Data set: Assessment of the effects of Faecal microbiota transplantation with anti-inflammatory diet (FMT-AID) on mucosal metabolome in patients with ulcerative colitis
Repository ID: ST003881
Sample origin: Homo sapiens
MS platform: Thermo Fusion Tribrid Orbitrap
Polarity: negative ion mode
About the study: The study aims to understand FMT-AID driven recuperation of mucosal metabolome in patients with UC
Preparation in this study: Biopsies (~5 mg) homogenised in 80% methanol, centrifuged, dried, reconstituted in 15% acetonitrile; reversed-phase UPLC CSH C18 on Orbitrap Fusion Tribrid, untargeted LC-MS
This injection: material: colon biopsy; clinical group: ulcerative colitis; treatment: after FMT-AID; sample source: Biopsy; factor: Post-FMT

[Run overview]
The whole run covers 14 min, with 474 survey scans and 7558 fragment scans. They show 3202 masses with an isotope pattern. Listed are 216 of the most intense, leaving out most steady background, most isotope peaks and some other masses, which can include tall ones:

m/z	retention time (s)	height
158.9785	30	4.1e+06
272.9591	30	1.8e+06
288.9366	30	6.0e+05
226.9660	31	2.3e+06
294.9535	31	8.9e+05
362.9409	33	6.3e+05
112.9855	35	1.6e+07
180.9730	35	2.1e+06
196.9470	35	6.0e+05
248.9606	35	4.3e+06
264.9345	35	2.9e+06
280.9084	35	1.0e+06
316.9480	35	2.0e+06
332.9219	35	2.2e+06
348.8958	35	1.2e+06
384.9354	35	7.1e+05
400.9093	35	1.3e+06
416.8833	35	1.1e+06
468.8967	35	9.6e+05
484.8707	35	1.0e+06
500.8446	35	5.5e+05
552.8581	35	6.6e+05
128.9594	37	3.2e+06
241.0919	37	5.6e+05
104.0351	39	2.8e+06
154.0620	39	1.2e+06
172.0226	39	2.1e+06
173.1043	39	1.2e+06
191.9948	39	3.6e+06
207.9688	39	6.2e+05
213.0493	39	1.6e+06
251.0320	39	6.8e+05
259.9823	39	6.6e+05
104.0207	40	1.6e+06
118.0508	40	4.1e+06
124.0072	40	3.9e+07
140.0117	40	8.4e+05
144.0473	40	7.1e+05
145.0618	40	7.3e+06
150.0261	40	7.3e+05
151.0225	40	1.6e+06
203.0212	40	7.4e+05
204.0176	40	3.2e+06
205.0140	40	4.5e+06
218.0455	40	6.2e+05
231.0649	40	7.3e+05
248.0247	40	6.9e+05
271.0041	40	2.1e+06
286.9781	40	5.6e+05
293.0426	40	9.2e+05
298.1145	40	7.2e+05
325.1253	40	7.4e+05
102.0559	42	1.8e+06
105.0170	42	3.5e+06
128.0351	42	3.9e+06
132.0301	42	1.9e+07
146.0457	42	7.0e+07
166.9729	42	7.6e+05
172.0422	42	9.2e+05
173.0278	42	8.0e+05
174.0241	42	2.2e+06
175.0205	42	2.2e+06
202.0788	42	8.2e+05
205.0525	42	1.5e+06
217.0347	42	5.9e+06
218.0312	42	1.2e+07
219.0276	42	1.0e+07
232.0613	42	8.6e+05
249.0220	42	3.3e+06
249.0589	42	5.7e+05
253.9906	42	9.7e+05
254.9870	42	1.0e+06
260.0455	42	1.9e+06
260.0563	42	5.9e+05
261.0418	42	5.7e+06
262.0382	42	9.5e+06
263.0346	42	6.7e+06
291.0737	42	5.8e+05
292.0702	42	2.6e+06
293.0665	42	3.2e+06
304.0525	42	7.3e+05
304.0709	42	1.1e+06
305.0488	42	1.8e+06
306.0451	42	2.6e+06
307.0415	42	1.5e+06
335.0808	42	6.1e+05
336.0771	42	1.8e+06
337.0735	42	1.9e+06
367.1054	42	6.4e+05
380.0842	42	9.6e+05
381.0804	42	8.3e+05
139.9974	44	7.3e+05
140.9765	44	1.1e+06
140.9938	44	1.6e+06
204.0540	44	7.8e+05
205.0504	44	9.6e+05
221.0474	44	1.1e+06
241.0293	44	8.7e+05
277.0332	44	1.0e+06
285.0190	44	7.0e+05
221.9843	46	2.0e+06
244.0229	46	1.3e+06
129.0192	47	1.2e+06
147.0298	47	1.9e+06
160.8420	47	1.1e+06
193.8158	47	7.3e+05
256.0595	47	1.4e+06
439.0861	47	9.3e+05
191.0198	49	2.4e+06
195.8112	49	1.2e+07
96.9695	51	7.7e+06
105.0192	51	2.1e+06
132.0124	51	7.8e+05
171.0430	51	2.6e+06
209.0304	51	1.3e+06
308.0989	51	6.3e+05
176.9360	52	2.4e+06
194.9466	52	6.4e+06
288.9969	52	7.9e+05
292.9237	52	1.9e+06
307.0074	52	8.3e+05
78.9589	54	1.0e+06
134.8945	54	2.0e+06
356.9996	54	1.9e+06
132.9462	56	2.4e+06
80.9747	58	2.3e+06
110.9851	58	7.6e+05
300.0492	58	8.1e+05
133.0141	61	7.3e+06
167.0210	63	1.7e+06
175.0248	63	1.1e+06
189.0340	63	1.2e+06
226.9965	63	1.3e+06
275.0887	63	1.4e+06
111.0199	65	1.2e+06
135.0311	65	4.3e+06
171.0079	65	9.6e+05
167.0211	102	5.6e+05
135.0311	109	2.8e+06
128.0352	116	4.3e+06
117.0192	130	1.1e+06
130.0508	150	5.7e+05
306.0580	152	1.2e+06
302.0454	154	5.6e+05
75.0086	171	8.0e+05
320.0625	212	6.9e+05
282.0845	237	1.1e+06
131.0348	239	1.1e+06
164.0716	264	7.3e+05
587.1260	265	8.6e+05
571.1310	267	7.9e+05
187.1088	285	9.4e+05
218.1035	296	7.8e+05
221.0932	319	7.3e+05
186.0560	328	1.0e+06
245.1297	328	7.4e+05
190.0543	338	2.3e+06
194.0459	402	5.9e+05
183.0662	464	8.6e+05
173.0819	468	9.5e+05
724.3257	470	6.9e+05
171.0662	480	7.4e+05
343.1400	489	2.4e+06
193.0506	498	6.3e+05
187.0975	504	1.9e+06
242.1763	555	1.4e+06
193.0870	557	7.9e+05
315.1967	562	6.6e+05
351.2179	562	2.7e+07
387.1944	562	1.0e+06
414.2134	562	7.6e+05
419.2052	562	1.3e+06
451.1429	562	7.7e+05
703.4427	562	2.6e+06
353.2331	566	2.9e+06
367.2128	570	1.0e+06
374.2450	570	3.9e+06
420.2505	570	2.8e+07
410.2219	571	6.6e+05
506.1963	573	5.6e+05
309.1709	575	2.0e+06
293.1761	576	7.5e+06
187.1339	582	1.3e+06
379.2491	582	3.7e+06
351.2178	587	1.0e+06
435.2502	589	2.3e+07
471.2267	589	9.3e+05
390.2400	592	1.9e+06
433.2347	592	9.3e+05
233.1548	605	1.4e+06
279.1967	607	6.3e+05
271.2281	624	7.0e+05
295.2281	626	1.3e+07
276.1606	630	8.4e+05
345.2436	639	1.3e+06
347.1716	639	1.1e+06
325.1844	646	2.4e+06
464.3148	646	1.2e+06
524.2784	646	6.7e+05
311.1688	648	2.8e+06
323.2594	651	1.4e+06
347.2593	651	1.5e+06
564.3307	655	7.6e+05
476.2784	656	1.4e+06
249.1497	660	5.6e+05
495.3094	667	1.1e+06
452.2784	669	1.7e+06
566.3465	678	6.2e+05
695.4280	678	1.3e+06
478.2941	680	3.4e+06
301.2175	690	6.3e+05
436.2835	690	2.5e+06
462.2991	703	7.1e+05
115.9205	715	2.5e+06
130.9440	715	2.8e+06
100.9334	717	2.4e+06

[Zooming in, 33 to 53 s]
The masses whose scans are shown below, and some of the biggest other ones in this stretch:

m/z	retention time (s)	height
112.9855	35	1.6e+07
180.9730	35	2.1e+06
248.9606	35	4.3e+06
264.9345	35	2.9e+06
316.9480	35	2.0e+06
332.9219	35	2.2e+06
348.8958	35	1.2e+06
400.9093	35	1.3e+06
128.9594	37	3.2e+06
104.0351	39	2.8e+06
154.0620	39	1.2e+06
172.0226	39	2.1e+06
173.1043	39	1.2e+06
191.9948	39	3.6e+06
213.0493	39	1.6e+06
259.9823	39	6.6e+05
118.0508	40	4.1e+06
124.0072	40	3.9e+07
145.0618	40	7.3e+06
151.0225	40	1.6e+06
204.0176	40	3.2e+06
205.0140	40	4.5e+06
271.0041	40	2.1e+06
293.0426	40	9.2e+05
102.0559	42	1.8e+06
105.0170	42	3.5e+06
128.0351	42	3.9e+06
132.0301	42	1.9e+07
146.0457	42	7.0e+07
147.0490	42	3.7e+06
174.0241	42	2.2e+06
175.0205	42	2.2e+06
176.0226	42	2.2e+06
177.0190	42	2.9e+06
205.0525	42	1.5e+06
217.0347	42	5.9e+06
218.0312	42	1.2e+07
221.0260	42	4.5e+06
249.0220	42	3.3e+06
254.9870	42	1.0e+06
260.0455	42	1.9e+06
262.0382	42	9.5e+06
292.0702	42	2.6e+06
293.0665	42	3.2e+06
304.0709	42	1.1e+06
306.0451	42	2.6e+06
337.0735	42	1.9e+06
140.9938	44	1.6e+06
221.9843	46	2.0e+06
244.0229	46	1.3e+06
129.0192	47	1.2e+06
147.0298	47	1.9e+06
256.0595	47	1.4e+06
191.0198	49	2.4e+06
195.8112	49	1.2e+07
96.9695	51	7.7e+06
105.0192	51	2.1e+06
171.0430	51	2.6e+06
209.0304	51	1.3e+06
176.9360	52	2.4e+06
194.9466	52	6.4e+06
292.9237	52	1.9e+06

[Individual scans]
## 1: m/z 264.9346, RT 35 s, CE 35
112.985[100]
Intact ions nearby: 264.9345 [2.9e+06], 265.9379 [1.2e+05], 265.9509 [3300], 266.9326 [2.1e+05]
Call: Reads as salt cluster ion (C4H4O8Na2K-).

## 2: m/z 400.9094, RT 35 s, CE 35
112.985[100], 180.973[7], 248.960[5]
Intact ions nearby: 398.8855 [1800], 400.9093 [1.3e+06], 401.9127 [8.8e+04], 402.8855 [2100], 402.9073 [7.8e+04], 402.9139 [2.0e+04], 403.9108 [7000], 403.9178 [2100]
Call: Reads as salt cluster ion (C6O6F9NaK-).

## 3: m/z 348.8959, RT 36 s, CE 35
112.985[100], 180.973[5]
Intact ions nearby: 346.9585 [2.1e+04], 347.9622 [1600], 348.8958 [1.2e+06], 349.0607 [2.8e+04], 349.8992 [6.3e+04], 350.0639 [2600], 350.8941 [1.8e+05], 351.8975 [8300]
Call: Reads as salt cluster ion (C5H3O8F3NaK2-).

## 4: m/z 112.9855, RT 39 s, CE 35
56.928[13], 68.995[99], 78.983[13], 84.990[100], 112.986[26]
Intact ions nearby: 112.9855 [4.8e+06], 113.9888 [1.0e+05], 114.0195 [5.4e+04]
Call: Ion formula probably C2F3O2-.
Peaks: 112.986 = C2F3O2- precursor; 84.990 = CF3O- (loss of CO); 68.995 = CF3- (loss of CO2)
Ranked candidates for C2HF3O2 [M-H]-: 0.37 Trifluoroacetic acid, O=C(O)C(F)(F)F; 0.63 none of these

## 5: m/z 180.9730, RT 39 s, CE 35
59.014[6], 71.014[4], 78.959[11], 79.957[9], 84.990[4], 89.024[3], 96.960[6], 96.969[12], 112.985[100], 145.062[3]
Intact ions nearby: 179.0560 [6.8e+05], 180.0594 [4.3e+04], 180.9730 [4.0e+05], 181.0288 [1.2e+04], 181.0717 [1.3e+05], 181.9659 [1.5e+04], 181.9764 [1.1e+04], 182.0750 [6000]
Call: Reads as inorganic or metal-containing ion.

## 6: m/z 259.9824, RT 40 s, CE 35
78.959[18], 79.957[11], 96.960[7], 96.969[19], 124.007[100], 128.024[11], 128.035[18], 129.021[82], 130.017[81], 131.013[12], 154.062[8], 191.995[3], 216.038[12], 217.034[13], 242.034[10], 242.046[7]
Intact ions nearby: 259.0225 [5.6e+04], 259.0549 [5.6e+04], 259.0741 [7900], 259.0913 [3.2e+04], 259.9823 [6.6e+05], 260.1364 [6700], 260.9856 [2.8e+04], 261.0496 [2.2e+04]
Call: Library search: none. No confident formula.

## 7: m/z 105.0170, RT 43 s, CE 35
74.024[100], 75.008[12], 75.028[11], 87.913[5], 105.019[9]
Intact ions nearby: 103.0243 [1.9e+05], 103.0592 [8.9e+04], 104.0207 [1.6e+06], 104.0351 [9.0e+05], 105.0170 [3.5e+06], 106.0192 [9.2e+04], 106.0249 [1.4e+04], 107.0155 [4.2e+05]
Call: Ion formula probably C3H5O4-. Much of the strong signal is not assigned to this ion.

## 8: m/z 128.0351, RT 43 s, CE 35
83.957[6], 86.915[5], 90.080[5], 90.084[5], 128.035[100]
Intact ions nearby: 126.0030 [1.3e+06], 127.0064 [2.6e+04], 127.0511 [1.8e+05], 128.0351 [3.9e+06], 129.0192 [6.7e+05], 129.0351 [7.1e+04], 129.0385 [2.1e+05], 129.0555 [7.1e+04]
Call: Ion formula probably C5H6NO3-. Another ion of the same compound would help confirm this.

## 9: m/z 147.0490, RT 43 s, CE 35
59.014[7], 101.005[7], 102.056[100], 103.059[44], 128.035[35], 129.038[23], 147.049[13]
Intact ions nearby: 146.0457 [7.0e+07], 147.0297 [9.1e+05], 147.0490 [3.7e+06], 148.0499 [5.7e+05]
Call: Ion formula probably C5H8NO4-. The selected precursor is its M+1 isotope peak.

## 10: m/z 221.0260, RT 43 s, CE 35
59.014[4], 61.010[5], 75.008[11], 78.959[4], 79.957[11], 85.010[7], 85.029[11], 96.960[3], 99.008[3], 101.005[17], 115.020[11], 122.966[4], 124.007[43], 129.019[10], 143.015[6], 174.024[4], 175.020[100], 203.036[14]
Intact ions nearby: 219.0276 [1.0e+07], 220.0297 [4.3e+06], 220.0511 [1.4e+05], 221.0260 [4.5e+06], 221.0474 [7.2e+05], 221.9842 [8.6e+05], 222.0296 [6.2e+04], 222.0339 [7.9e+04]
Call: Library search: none. No confident formula. Mass differences fit CH2O2 to 175.020.

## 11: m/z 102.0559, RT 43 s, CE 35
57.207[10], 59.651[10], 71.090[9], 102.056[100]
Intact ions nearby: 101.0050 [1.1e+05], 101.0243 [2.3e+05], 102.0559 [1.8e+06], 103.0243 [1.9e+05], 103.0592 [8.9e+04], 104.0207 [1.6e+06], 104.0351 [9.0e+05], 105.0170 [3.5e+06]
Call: Ion formula C4H8NO2-; adduct and structure open. May be an in-source fragment.

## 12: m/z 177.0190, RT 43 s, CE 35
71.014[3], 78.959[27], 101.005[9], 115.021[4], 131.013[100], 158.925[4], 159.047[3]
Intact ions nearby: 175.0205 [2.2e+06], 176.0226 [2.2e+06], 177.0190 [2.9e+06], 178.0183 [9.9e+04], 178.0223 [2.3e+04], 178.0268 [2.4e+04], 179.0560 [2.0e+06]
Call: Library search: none. Candidate ion formulas, none certain: C9H5O4-, score 0.83. Mass differences fit CH2O2 to 131.013.

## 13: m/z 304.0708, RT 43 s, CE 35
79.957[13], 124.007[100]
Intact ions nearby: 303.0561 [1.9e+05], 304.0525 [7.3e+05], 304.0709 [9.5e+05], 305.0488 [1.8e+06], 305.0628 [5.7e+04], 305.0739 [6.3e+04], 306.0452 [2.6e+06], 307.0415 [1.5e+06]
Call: Ion formula probably C8H18NO9S-. Another ion of the same compound would help confirm this.
Peaks: 124.007 = C2H6NO3S-

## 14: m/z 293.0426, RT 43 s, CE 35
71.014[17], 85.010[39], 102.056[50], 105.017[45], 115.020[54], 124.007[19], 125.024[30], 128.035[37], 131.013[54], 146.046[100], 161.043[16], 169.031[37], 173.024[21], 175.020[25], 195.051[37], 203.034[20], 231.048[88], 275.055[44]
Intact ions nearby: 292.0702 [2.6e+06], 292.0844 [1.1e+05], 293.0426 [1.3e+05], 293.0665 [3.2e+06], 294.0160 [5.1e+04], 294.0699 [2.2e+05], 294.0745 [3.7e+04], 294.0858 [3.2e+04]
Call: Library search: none. No confident formula. The spectrum may be mixed.

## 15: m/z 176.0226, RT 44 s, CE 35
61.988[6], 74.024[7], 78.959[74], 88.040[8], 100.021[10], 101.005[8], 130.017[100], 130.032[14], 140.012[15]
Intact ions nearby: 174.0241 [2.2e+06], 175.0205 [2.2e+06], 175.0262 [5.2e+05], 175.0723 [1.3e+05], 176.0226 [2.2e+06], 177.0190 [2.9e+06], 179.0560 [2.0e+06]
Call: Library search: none. Candidate ion formulas, none certain: C4H7N3O3P-, score 0.55. Mass differences fit CH2O2 to 130.017.

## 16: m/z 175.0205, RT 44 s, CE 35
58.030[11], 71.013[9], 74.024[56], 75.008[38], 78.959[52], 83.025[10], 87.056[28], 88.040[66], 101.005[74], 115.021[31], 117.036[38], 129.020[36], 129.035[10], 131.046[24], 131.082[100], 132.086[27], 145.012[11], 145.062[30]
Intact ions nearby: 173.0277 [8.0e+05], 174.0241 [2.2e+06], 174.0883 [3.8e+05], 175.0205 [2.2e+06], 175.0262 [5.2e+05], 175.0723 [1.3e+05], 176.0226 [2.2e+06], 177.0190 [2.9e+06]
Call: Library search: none. No confident formula.

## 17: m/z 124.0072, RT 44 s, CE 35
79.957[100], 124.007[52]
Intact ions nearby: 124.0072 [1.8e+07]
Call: Best structure, with high confidence: Taurine, NCCS(=O)(=O)O (C2H7NO3S, [M-H]-).
Ranked candidates for C2H7NO3S [M-H]-: 0.97 Taurine, NCCS(=O)(=O)O; 0.03 none of these

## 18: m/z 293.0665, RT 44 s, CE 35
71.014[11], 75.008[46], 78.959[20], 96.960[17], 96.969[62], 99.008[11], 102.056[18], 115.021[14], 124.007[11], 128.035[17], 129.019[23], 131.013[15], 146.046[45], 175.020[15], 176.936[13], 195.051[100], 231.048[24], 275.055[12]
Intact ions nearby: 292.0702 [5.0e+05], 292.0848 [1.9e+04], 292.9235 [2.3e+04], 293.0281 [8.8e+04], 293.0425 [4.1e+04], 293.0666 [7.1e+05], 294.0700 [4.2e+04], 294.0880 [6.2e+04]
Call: Ion formula probably C14H13O7-. The call may need more than this one scan. Much of the strong signal is not assigned to this ion.

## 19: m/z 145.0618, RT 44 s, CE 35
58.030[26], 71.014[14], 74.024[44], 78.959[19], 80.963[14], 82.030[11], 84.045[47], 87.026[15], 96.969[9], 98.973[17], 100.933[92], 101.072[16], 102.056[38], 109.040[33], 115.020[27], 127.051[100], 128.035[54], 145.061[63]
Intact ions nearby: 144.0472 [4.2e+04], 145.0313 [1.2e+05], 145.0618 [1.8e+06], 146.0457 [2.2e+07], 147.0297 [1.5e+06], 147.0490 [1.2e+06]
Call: Likely Glutamine, NC(=O)CCC(N)C(=O)O (C5H10N2O3, [M-H]-).
Peaks: 145.061 = C5H9N2O3- precursor; 128.035 = C5H6NO3- (loss of NH3); 127.051 = C5H7N2O2- (loss of H2O); 109.040 = C5H5N2O- (loss of 2 H2O); 102.056 = C4H8NO2- (loss of HNCO); 101.072 = C4H9N2O- (loss of CO2); 84.045 = C4H6NO- (loss of CH3NO2); 82.030 = C4H4NO- (loss of CH5NO2); 74.024 = C2H4NO2- glycinate; 71.014 = C3H3O2- (loss of C2H6N2O); 58.030 = C2H4NO- (loss of C3H5NO2)
Ranked candidates for C5H10N2O3 [M-H]-: 0.80 Glutamine, NC(=O)CCC(N)C(=O)O; 0.04 2-amino-5-hydroxyiminopentanoic acid, NC(CCC=NO)C(=O)O; 0.16 none of these

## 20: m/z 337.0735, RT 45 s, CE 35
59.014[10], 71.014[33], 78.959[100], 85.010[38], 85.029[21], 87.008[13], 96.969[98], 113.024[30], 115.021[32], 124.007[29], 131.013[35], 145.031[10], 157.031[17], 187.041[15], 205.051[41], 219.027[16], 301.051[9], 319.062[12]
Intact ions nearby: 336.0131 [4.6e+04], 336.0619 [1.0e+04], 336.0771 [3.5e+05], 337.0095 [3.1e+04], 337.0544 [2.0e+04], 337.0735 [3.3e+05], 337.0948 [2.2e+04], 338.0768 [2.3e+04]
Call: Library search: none. No confident formula. Mass differences fit H2O to 319.062.

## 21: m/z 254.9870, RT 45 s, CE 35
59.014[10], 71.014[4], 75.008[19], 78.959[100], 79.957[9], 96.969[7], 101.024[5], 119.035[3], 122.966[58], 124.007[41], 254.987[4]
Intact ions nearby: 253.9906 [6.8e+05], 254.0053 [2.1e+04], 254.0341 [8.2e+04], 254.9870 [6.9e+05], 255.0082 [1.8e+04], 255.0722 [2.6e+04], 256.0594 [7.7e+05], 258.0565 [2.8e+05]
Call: Reads as inorganic or metal-containing ion.

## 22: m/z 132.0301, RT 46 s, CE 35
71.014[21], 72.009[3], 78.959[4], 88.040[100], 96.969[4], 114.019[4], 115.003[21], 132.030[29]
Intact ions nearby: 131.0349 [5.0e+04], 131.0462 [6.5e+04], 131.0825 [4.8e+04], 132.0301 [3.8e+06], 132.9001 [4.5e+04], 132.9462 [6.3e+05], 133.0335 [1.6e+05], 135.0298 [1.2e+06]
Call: Best structure, with high confidence: Aspartic acid, NC(CC(=O)O)C(=O)O (C4H7NO4, [M-H]-). Class: Carboxylic acids and derivatives.
Peaks: 132.030 = C4H6NO4- precursor; 115.003 = C4H3O4- (loss of NH3); 88.040 = C3H6NO2- (loss of CO2); 71.014 = C3H3O2- (loss of CH3NO2)
Ranked candidates for C4H7NO4 [M-H]-: 0.97 Aspartic acid, NC(CC(=O)O)C(=O)O; 0.03 none of these

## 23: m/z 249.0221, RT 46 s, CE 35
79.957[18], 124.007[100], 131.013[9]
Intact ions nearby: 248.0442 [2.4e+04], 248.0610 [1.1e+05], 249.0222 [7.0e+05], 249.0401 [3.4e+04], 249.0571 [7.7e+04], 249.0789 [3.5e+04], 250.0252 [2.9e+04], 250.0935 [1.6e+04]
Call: Appears at about the same time as scan 17, and together they fit one molecule, C2H7NO3S, as [M-H]- there and [2M-H]- here. That would make the ion C4H13N2O6S2-.
Peaks: 124.007 = C2H6NO3S-

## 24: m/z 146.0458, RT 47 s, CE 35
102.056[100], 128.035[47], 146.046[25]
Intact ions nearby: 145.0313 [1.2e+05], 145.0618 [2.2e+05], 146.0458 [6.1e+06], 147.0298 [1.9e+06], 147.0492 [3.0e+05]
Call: Ion formula C5H8NO4-; adduct and structure open.
Peaks: 146.046 = C5H8NO4- precursor; 128.035 = C5H6NO3- (loss of H2O); 102.056 = C4H8NO2- (loss of CO2)

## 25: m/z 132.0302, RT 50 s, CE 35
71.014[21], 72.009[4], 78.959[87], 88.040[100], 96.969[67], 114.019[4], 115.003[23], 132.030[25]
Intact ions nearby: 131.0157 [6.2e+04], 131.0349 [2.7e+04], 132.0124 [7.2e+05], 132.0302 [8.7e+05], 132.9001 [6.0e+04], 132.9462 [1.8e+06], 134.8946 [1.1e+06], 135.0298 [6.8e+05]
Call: Tentatively Aspartic acid, NC(CC(=O)O)C(=O)O (C4H7NO4, [M-H]-).

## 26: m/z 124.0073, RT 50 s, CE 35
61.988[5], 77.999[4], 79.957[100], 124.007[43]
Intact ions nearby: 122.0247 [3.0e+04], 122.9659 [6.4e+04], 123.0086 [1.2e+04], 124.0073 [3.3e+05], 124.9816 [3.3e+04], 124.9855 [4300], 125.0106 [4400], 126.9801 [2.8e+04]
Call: Ion C2H6NO3S-, likely [M-H]- of C2H7NO3S; structure open.
Ranked candidates for C2H7NO3S [M-H]-: 0.48 Taurine, NCCS(=O)(=O)O; 0.52 none of these

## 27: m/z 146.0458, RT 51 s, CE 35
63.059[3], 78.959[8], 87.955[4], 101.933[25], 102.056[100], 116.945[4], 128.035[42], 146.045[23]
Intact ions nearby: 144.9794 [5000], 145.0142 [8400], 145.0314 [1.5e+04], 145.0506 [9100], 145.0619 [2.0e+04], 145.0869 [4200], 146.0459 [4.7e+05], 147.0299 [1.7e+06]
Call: Tentatively glutamic acid, NC(CCC(=O)O)C(=O)O (C5H9NO4, [M-H]-).
Peaks: 146.045 = C5H8NO4- precursor; 128.035 = C5H6NO3- (loss of H2O); 102.056 = C4H8NO2- (loss of CO2)
Ranked candidates for C5H9NO4 [M-H]-: 0.61 glutamic acid, NC(CCC(=O)O)C(=O)O; 0.39 none of these

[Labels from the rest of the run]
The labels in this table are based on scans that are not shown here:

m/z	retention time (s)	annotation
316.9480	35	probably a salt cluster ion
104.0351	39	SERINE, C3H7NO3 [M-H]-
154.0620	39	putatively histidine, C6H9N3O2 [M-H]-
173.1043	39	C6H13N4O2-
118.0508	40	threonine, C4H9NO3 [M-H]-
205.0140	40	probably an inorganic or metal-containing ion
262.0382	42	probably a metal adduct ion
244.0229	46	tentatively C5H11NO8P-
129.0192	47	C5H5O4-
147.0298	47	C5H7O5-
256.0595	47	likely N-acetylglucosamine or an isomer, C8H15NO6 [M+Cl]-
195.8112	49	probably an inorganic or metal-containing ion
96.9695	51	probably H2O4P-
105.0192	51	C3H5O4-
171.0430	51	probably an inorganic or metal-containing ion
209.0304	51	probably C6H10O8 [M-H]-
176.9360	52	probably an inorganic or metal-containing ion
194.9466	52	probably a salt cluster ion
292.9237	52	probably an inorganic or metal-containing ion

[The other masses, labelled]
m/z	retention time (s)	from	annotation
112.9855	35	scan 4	tentatively C2F3O2-
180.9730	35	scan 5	probably an inorganic or metal-containing ion
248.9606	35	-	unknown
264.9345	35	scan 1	probably a salt cluster ion
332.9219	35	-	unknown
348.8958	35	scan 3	probably a salt cluster ion
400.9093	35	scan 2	probably a salt cluster ion
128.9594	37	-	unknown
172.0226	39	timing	probably [M-H+HCOONa]- of the molecule that gives 104.0351 (SERINE)
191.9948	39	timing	probably [M-H+HCOONa]- of the molecule that gives 124.0072 (Taurine)
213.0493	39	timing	probably [M-H+HCOONa]- of the molecule that gives 145.0618 (likely Glutamine)
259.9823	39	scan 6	unknown
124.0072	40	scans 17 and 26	Taurine, C2H7NO3S [M-H]-
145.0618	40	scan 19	likely Glutamine, C5H10N2O3 [M-H]-
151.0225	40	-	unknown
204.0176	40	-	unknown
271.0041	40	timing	probably [2M+Na-2H]- of the molecule that gives 124.0072 (Taurine)
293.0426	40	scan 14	unknown
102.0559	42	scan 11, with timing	C4H8NO2-, probably an in-source fragment of the molecule that gives 145.0618 (likely Glutamine)
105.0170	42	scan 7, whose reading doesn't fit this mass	unknown
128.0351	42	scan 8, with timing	C5H6NO3-, probably an in-source fragment of the molecule that gives 145.0618 (likely Glutamine)
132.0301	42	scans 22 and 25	Aspartic acid, C4H7NO4 [M-H]-
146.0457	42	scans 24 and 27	tentatively glutamic acid, C5H9NO4 [M-H]-
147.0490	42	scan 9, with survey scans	probably an isotope peak of 146.0457
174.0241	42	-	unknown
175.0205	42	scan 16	unknown
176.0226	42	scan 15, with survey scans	probably an isotope peak of 174.0241
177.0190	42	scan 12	unknown
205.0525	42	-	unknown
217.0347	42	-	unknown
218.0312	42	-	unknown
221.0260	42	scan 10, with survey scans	probably an isotope peak of 219.0276
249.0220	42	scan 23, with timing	probably [2M-H]- of the molecule that gives 124.0072 (Taurine)
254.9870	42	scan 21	probably an inorganic or metal-containing ion
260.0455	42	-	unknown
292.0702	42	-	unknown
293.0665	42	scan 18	tentatively C14H13O7- (the spectrum may be mixed)
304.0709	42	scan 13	tentatively C8H18NO9S-
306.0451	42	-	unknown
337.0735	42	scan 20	unknown
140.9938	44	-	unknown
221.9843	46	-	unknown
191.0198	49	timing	probably [M-H-H2O]- of the molecule that gives 209.0304 (C6H10O8)

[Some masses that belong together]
- At 39 s, 2 masses probably come from one molecule, SERINE (C3H7NO3): 104.0351 [M-H]- and 172.0226 [M-H+HCOONa]-.
- At 40 s, 4 masses probably come from one molecule, Taurine (C2H7NO3S): 124.0072 [M-H]-, 191.9948 [M-H+HCOONa]-, 249.0220 [2M-H]- and 271.0041 [2M+Na-2H]-.
- At 40 s, 4 masses probably come from one molecule, likely Glutamine (C5H10N2O3): 145.0618 [M-H]-, 213.0493 [M-H+HCOONa]-, 102.0559 fragment and 128.0351 fragment.
- At 51 s, 2 masses probably come from one molecule, C6H10O8: 209.0304 [M-H]- and 191.0198 [M-H-H2O]-.